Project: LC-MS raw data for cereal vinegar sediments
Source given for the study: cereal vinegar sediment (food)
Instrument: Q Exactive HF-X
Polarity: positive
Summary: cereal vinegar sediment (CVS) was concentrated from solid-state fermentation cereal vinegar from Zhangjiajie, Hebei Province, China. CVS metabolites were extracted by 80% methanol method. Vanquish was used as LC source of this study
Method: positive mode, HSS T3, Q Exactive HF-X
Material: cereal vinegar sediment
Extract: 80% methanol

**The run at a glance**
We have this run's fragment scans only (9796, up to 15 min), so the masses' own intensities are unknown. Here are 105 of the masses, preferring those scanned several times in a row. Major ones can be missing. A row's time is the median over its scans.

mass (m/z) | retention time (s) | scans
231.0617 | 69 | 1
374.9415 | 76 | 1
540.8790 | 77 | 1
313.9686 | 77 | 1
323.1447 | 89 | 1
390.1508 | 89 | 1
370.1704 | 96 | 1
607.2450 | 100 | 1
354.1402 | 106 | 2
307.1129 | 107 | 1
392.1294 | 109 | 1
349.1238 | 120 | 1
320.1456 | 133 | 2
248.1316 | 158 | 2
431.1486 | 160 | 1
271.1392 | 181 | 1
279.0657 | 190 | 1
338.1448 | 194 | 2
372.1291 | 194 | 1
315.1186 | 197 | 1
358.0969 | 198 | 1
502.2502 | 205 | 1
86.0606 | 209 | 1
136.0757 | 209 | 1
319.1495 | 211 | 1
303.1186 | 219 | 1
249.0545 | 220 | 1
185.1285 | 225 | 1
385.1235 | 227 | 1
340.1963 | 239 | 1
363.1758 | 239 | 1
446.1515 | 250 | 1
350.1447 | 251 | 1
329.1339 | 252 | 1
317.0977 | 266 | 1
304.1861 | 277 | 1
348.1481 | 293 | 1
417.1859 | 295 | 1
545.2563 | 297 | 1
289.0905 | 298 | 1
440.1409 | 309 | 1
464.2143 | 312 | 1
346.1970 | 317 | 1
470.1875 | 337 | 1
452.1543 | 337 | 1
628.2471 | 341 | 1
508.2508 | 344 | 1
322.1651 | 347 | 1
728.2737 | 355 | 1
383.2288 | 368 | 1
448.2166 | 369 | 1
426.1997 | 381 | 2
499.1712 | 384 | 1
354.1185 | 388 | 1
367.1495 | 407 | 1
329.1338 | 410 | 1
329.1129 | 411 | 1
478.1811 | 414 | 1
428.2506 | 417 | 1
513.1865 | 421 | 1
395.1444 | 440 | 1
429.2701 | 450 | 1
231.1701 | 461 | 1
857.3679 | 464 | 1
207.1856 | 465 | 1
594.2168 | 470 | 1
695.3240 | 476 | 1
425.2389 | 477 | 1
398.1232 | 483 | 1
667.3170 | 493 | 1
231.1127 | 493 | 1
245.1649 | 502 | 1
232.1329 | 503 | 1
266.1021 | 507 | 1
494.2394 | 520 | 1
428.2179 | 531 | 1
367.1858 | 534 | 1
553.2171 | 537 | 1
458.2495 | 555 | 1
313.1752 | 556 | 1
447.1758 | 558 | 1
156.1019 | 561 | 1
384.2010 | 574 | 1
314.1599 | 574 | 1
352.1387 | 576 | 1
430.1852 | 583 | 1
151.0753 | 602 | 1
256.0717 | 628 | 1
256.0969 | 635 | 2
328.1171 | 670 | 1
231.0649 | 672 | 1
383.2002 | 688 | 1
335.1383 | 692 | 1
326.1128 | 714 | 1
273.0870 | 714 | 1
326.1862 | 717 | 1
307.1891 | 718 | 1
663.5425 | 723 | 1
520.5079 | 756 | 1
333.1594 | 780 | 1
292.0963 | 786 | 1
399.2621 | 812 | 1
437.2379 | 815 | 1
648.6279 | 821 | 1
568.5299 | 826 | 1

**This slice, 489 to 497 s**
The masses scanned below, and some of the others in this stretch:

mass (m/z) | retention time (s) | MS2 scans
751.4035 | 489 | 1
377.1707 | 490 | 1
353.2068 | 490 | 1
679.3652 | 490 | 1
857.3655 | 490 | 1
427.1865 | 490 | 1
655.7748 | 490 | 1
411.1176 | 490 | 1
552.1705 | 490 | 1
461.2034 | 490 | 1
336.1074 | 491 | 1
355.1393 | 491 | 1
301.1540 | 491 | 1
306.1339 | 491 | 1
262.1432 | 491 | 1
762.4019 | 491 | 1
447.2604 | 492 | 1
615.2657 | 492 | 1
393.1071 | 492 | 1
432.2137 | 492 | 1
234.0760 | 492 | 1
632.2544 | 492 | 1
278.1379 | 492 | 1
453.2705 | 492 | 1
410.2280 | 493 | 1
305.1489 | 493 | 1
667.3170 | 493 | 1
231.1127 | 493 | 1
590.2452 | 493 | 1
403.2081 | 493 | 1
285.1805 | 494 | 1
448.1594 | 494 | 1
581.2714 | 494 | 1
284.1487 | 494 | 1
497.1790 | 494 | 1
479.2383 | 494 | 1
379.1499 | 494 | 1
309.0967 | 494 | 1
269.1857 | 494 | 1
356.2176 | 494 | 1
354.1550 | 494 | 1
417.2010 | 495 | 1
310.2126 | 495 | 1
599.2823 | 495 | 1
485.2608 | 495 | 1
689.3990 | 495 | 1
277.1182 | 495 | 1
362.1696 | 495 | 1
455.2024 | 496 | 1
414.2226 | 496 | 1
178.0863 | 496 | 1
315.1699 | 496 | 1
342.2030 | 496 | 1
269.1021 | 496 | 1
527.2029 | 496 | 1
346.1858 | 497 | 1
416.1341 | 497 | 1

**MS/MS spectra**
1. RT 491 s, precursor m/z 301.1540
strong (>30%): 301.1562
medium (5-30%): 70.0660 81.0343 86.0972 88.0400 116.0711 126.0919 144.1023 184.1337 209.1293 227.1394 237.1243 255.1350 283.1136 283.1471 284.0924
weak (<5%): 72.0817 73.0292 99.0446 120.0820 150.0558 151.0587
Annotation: Fragment formulas: 144.1023 C7H14NO2+, 116.0711 C5H10NO2+, 86.0972 C5H12N+, 70.0660 C4H8N+. Ion formula probably C17H21N2O3+. Estimated probability 0.85.

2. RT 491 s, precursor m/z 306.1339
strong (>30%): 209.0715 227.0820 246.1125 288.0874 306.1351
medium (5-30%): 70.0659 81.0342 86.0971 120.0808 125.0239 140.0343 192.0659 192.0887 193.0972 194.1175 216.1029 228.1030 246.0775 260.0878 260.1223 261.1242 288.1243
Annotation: Precursor loses H2O to 288.1243. Peaks explained: 288.1243 C16H18NO4+, 228.1030 C14H14NO2+, 70.0659 C4H8N+. Ion formula probably C16H20NO5+.

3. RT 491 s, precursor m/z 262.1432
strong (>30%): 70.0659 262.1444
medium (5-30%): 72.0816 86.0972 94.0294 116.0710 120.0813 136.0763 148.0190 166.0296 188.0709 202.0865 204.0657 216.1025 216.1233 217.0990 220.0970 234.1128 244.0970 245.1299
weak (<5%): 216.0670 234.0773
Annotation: Precursor loses C2H6O to 216.1025. Fragment formulas: 216.1025 C13H14NO2+, 70.0659 C4H8N+. Ion formula probably C15H20NO3+. Estimated probability 0.57.

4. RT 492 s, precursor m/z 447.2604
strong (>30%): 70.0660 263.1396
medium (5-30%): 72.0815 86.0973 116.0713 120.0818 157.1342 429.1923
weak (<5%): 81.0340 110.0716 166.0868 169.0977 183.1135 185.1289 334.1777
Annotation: Fragments: 263.1396 C14H19N2O3+, 86.0973 C5H12N+, 70.0660 C4H8N+. C23H35N4O5+; most likely C23H34N4O5 as [M+H]+. No structure assigned. Estimated probability 0.97. Likely class: Polypeptides.

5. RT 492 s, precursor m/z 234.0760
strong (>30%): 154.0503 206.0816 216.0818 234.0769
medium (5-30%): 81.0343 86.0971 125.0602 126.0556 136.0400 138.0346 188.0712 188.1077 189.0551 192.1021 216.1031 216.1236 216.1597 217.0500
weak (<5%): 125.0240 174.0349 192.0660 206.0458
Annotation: Fragments: 206.0816 C11H12NO3+, 154.0503 C7H8NO3+. C12H12NO4+; most likely C12H11NO4 as [M+H]+. No structure assigned. Estimated probability 0.97.

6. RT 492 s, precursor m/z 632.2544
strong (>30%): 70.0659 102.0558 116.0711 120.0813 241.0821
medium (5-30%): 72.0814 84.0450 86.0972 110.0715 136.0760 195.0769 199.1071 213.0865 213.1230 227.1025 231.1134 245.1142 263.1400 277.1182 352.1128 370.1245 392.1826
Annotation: Fragments: 120.0813 C8H10N+, 70.0659 C4H8N+. C29H38N5O11+; most likely C29H37N5O11 as [M+H]+. No structure assigned. Estimated probability 0.92.

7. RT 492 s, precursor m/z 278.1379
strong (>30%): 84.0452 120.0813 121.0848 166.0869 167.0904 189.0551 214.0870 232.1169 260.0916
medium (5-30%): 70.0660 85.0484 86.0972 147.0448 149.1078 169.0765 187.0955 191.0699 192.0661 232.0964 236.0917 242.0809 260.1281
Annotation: Precursor loses H2O to 260.1281, C3H6 to 236.0917, C2H6O to 232.0964. Fragments with one fitting formula: 149.1078 C9H13N2+, 120.0813 C8H10N+, 86.0972 C5H12N+, 84.0452 C4H6NO+, 70.0660 C4H8N+. Possible markers: 120.0813 (phenylalanine immonium), 84.0452 (glutamate or glutamine fragment), 70.0660 (proline immonium).

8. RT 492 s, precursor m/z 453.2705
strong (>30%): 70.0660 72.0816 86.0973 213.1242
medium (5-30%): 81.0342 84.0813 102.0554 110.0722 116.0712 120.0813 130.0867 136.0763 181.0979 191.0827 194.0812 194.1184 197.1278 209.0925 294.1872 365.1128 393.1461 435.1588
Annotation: Fragments: 213.1242 C10H17N2O3+, 70.0660 C4H8N+. C22H37N4O6+; most likely C22H36N4O6 as [M+H]+. No structure assigned. Estimated probability 0.93.

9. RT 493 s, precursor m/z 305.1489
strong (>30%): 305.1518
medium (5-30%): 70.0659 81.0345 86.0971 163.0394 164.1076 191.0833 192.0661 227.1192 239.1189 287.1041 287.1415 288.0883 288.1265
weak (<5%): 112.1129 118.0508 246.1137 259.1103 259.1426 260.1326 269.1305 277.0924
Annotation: Assigned product ions: 239.1189 C15H15N2O+, 86.0971 C5H12N+. Composition C16H21N2O4+; not identified further. Estimated probability 0.97.

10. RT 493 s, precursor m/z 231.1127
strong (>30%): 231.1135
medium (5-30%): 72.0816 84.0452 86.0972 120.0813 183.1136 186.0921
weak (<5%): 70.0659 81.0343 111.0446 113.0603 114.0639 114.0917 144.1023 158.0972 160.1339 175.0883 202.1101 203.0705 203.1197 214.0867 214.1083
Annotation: Fragments: 120.0813 C8H10N+, 84.0452 C4H6NO+, 72.0816 C4H10N+. Composition C13H15N2O2+; not identified further. Estimated probability 0.96.

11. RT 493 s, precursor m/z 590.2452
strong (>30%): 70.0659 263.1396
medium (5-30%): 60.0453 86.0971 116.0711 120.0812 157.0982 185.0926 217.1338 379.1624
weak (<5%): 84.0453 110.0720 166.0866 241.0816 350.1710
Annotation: Peaks explained: 263.1396 C14H19N2O3+, 120.0812 C8H10N+, 70.0659 C4H8N+. C27H36N5O10+; most likely C27H35N5O10 as [M+H]+. No structure assigned. Estimated probability 0.91.
Candidates for C27H35N5O10 [M+H]+, with the chance of each:
O=C(O)CCC(NC(=O)C1CCC(=O)N1)C(=O)NC(CO)C(=O)N1CCCC1C(=O)NC(Cc1ccccc1)C(=O)O (in silico) (0.10)
other (0.90)

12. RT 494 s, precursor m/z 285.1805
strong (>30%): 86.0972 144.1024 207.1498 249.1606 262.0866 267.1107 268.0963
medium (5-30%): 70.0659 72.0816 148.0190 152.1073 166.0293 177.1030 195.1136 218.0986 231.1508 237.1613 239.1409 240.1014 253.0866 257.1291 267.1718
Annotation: Precursor loses H2O to 267.1718, 2 H2O to 249.1606, C2H6O to 239.1409, 3 H2O to 231.1508. Assigned product ions: 249.1606 C14H21N2O2+, 207.1498 C12H19N2O+, 144.1024 C7H14NO2+, 86.0972 C5H12N+. Ion formula probably C14H25N2O4+. Estimated probability 0.57.

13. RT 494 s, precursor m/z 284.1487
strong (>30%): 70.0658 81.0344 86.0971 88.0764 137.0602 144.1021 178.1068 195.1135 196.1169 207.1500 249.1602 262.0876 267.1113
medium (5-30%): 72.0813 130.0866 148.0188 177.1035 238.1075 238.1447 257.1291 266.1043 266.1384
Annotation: Precursor loses H2O to 266.1384, CH2O2 to 238.1447, C2H6O to 238.1075. Fragments with one fitting formula: 88.0764 C4H10NO+, 86.0971 C5H12N+, 81.0344 C5H5O+, 72.0813 C4H10N+, 70.0658 C4H8N+. Possible markers: 86.0971 (leucine or isoleucine immonium), 70.0658 (proline immonium).

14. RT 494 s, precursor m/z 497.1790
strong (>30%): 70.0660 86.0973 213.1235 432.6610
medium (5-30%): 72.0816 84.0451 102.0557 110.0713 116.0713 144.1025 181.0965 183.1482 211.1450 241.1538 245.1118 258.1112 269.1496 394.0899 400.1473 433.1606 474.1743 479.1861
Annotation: Fragments with one fitting formula: 116.0713 C5H10NO2+, 102.0557 C4H8NO2+, 86.0973 C5H12N+, 72.0816 C4H10N+, 70.0660 C4H8N+. Possible markers: 86.0973 (leucine or isoleucine immonium), 70.0660 (proline immonium).

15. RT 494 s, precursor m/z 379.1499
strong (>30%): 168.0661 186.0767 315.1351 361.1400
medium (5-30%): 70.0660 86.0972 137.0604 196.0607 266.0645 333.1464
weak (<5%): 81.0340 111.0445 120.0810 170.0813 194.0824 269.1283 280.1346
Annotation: Assigned ions: 361.1400 C18H21N2O6+, 333.1464 C17H21N2O5+, 315.1351 C17H19N2O4+, 186.0767 C8H12NO4+, 168.0661 C8H10NO3+, 70.0660 C4H8N+. C18H23N2O7+; most likely C18H22N2O7 as [M+H]+. No structure assigned. Estimated probability 0.96. Likely class: Carboxylic acids and derivatives.

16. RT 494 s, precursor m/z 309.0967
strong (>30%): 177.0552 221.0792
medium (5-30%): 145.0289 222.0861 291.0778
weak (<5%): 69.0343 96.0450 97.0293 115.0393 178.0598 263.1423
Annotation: Assigned product ions: 177.0552 C10H9O3+, 145.0289 C9H5O2+, 97.0293 C5H5O2+, 69.0343 C4H5O+. Composition C15H17O7+; not identified further. Estimated probability 0.95.

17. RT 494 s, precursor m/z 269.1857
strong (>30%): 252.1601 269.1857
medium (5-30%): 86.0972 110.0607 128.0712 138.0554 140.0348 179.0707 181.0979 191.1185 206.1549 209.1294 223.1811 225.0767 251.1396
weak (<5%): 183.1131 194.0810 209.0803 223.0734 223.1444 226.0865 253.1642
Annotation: Composition C14H25N2O3+; not identified further. Estimated probability 0.98.

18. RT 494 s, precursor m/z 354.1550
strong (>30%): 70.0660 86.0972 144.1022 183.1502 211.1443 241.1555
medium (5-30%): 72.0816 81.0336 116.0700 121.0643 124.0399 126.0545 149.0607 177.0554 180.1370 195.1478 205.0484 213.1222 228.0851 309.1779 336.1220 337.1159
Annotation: Fragments with one fitting formula: 124.0399 C6H6NO2+, 86.0972 C5H12N+, 81.0336 C5H5O+, 72.0816 C4H10N+, 70.0660 C4H8N+. Possible markers: 86.0972 (leucine or isoleucine immonium), 70.0660 (proline immonium).

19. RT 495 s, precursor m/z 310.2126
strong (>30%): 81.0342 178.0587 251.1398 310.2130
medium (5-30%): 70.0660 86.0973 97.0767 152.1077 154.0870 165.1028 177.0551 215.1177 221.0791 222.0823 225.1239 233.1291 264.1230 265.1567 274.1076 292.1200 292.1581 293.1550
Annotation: Precursor loses C2H7N to 265.1567, C3H9N to 251.1398. Assigned ions: 251.1398 C13H19N2O3+, 233.1291 C13H17N2O2+, 97.0767 C5H9N2+, 81.0342 C5H5O+. Ion formula probably C16H28N3O3+. Estimated probability 0.57.

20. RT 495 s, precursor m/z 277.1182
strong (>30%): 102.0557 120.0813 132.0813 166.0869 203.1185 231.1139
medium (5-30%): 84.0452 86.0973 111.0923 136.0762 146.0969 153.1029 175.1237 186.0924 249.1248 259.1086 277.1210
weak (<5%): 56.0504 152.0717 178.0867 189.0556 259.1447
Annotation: Assigned ions: 203.1185 C12H15N2O+, 166.0869 C9H12NO2+, 120.0813 C8H10N+. C14H17N2O4+; most likely C14H16N2O4 as [M+H]+. No structure assigned. Estimated probability 0.96.

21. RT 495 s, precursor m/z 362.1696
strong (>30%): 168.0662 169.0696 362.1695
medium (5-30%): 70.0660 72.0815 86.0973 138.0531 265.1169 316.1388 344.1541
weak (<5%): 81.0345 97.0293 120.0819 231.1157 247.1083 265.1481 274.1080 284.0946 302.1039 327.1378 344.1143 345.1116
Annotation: Fragments with one fitting formula: 168.0662 C8H10NO3+, 86.0973 C5H12N+, 81.0345 C5H5O+, 72.0815 C4H10N+, 70.0660 C4H8N+. Possible markers: 86.0973 (leucine or isoleucine immonium), 70.0660 (proline immonium).

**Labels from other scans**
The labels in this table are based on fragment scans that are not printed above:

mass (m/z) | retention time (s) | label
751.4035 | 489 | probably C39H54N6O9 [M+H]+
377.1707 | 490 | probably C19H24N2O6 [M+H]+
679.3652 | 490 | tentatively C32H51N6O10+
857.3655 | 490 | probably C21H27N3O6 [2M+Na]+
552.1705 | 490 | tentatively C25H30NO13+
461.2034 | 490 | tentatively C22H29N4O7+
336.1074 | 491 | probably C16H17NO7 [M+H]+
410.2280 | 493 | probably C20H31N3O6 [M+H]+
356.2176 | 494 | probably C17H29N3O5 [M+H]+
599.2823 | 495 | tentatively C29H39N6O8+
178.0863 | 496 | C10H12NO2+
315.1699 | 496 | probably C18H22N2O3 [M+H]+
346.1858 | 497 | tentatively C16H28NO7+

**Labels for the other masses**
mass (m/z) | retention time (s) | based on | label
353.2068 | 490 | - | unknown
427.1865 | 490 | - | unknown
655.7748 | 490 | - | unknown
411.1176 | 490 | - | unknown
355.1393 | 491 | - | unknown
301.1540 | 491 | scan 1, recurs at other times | tentatively C17H21N2O3+ (perhaps background, or a peak's tail)
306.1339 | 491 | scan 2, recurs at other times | tentatively C16H20NO5+ (perhaps background, or a peak's tail)
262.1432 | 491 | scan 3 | tentatively C15H20NO3+
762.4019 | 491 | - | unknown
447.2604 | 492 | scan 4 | probably C23H34N4O5 [M+H]+
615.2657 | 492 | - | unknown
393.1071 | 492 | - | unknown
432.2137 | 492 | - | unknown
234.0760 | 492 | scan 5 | probably C12H11NO4 [M+H]+
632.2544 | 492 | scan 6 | probably C29H37N5O11 [M+H]+
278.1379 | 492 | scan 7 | unknown
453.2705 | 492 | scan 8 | probably C22H36N4O6 [M+H]+
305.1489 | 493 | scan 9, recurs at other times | C16H21N2O4+ (perhaps background, or a peak's tail)
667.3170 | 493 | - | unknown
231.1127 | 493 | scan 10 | C13H15N2O2+
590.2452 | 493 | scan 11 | probably C27H35N5O10 [M+H]+
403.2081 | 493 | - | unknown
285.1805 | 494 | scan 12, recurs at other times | tentatively C14H25N2O4+ (perhaps background, or a peak's tail)
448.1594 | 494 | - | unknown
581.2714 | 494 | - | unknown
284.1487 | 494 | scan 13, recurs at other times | unknown (perhaps background, or a peak's tail)
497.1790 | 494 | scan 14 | unknown
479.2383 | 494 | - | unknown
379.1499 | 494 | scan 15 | probably C18H22N2O7 [M+H]+
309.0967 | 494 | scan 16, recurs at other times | C15H17O7+ (perhaps background, or a peak's tail)
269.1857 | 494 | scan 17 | C14H25N2O3+
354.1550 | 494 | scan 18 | unknown
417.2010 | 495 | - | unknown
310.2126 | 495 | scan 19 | tentatively C16H28N3O3+
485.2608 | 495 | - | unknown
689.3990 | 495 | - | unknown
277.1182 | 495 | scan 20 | probably C14H16N2O4 [M+H]+
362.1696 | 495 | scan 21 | unknown
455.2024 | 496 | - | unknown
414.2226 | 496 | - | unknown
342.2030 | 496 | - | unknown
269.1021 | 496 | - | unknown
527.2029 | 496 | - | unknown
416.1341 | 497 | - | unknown